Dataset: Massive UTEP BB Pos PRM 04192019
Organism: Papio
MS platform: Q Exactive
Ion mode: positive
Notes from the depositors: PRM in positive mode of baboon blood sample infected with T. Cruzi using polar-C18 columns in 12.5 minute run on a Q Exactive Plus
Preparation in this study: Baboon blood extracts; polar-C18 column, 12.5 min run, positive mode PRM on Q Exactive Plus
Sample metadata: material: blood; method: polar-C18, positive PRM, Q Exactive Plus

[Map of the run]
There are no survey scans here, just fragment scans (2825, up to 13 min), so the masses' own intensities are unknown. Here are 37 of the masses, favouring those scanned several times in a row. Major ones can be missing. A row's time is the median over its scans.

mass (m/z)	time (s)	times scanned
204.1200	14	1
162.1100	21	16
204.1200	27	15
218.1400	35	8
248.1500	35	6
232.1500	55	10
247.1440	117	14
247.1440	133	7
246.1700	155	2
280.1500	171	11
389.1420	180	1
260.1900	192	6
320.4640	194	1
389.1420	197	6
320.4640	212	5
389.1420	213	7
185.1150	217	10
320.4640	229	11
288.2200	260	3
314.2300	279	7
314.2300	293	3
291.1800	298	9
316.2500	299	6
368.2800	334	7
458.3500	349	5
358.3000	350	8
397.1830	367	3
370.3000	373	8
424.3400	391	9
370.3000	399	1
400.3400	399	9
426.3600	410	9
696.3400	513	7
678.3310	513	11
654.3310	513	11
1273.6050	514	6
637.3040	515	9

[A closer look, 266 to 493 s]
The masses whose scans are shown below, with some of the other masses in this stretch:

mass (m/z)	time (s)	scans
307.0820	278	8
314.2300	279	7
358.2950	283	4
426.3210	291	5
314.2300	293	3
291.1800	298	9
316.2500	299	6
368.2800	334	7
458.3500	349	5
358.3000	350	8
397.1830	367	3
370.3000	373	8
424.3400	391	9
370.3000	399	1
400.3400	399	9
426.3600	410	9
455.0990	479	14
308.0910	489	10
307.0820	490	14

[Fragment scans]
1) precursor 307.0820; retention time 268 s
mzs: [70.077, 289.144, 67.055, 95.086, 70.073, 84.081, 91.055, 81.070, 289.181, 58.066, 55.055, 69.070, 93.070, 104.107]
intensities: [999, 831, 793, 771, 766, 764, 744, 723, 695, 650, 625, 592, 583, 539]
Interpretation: Best ion formula, uncertain: C16H11N4O3+. The call may need more than this one scan.

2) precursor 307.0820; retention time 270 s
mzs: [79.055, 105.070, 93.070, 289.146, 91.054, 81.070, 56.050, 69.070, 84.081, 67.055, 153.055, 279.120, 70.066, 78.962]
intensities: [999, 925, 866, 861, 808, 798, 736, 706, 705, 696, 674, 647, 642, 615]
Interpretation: Best ion formula, uncertain: C16H11N4O3+. The call may need more than this one scan.

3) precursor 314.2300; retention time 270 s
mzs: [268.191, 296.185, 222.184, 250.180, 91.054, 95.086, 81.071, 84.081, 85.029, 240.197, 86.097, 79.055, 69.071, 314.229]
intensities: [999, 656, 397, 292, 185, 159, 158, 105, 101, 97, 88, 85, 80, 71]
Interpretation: Best ion formula, uncertain: C17H32NO4+. This scan alone may not settle the call.
Peaks: 69.071 = C5H9+ | 79.055 = C6H7+ | 81.071 = C6H9+ | 84.081 = C5H10N+ | 85.029 = C4H5O2+ | 86.097 = C5H12N+ | 91.054 = C7H7+ | 95.086 = C7H11+ | 222.184 = C14H24NO+ (C3H8O3 lost) | 240.197 = C14H26NO2+ (C3H6O2 lost) | 250.180 = C15H24NO2+ | 268.191 = C15H26NO3+ (C2H6O lost)

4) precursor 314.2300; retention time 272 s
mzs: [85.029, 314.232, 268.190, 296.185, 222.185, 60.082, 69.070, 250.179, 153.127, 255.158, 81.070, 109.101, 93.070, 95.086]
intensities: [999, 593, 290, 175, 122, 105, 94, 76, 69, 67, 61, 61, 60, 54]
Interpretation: Best ion formula, uncertain: C17H32NO4+.
Peaks: 60.082 = C3H10N+ | 69.070 = C5H9+ | 81.070 = C6H9+ | 85.029 = C4H5O2+ | 93.070 = C7H9+ | 95.086 = C7H11+ | 109.101 = C8H13+ | 153.127 = C10H17O+ | 222.185 = C14H24NO+ (C3H8O3 lost) | 250.179 = C15H24NO2+ | 255.158 = C14H23O4+ (C3H9N lost) | 268.190 = C15H26NO3+ (C2H6O lost) | 314.232 = C17H32NO4+ precursor

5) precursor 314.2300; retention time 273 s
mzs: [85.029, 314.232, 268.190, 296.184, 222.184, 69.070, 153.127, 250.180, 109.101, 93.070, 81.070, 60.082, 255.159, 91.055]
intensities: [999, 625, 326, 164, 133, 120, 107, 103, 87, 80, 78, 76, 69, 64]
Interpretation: Best ion formula, uncertain: C17H32NO4+.
Peaks: 60.082 = C3H10N+ | 69.070 = C5H9+ | 81.070 = C6H9+ | 85.029 = C4H5O2+ | 91.055 = C7H7+ | 93.070 = C7H9+ | 109.101 = C8H13+ | 153.127 = C10H17O+ | 222.184 = C14H24NO+ (C3H8O3 lost) | 250.180 = C15H24NO2+ | 255.159 = C14H23O4+ (C3H9N lost) | 268.190 = C15H26NO3+ (C2H6O lost) | 314.232 = C17H32NO4+ precursor

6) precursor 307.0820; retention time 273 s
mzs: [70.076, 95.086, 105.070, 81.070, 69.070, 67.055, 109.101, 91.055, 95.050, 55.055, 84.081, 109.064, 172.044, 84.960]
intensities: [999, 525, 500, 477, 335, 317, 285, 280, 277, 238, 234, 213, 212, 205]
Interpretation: Best ion formula, uncertain: C16H11N4O3+. The call may need more than this one scan.

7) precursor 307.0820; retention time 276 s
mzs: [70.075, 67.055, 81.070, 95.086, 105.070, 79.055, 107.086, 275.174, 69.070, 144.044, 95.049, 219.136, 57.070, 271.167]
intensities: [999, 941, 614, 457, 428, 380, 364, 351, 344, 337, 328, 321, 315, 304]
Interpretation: By mass alone: 107.086 C8H11+, 95.086 C7H11+, 81.070 C6H9+, 79.055 C6H7+, 69.070 C5H9+, 67.055 C5H7+, 57.070 C4H9+.

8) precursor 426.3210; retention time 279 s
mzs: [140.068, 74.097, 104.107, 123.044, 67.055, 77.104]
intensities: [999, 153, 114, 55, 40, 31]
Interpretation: Best ion formula, uncertain: C24H44NO5+. This scan alone may not settle the call. Much of the strong signal is not assigned to this ion.

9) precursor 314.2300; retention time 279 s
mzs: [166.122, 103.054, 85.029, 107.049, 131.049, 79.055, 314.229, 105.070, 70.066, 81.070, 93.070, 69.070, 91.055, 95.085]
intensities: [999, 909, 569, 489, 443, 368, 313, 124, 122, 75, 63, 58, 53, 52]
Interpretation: Best ion formula, uncertain: C17H32NO4+. This scan alone may not settle the call.
Peaks: 69.070 = C5H9+ | 70.066 = C4H8N+ | 79.055 = C6H7+ | 81.070 = C6H9+ | 85.029 = C4H5O2+ | 91.055 = C7H7+ | 93.070 = C7H9+ | 95.085 = C7H11+ | 103.054 = C8H7+ | 105.070 = C8H9+ | 107.049 = C7H7O+ | 131.049 = C9H7O+ | 166.122 = C10H16NO+

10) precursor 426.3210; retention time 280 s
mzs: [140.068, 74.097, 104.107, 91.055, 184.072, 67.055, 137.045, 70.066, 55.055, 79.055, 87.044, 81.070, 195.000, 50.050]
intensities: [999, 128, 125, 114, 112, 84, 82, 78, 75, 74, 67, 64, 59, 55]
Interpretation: Best ion formula, uncertain: C24H44NO5+. This scan alone may not settle the call. Much of the strong signal is not assigned to this ion.

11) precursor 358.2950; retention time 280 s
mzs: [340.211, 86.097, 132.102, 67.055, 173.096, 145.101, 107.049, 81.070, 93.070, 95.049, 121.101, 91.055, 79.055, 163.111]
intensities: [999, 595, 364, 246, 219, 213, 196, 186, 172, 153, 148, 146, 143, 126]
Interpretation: Best ion formula, uncertain: C20H40NO4+. This scan alone may not settle the call.
Peaks: 67.055 = C5H7+ | 79.055 = C6H7+ | 81.070 = C6H9+ | 86.097 = C5H12N+ | 91.055 = C7H7+ | 93.070 = C7H9+ | 95.049 = C6H7O+ | 107.049 = C7H7O+ | 121.101 = C9H13+ | 132.102 = C6H14NO2+ | 145.101 = C11H13+ | 163.111 = C11H15O+ | 173.096 = C12H13O+

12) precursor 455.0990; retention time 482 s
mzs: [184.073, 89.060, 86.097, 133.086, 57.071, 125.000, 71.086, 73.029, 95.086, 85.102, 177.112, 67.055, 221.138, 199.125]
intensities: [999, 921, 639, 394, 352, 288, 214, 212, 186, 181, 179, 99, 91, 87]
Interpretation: By mass alone: 95.086 C7H11+, 89.060 C4H9O2+, 86.097 C5H12N+, 85.102 C6H13+, 73.029 C3H5O2+, 71.086 C5H11+, 67.055 C5H7+, 57.071 C4H9+.

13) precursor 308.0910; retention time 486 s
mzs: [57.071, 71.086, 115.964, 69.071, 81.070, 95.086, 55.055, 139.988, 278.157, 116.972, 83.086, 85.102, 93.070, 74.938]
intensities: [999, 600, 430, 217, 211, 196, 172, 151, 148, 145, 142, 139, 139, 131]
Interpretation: By mass alone: 95.086 C7H11+, 93.070 C7H9+, 85.102 C6H13+, 83.086 C6H11+, 81.070 C6H9+, 71.086 C5H11+, 69.071 C5H9+, 57.071 C4H9+, 55.055 C4H7+.

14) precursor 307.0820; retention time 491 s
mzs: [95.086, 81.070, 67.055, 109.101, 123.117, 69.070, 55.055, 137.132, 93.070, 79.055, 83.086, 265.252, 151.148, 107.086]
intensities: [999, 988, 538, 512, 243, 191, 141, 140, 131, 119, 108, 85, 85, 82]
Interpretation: Candidate ion formulas, none certain: C15H15O7+ 0.60. Assuming C15H15O7+: fragments: 107.086 C8H11+, 95.086 C7H11+, 93.070 C7H9+, 81.070 C6H9+, 79.055 C6H7+, 69.070 C5H9+, 67.055 C5H7+, 55.055 C4H7+.

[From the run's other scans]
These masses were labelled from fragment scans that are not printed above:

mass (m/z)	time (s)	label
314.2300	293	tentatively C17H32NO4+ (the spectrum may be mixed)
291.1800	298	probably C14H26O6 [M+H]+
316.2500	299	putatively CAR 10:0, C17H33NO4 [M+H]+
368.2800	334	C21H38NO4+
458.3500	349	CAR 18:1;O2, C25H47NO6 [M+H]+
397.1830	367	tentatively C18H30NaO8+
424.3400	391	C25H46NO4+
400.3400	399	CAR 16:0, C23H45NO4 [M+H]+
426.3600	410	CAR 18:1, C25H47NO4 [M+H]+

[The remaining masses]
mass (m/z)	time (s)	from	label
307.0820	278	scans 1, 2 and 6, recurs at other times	tentatively C16H11N4O3+ (perhaps background, or a peak's tail)
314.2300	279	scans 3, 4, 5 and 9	tentatively C17H32NO4+
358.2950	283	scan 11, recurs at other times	tentatively C20H40NO4+ (perhaps background, or a peak's tail)
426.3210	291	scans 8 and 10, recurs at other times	tentatively C24H44NO5+ (the spectrum may be mixed) (perhaps background, or a peak's tail)
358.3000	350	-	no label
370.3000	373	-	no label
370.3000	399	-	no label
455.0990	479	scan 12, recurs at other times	no label (perhaps background, or a peak's tail)
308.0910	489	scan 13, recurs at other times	no label (perhaps background, or a peak's tail)
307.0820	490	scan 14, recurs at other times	no label (perhaps background, or a peak's tail)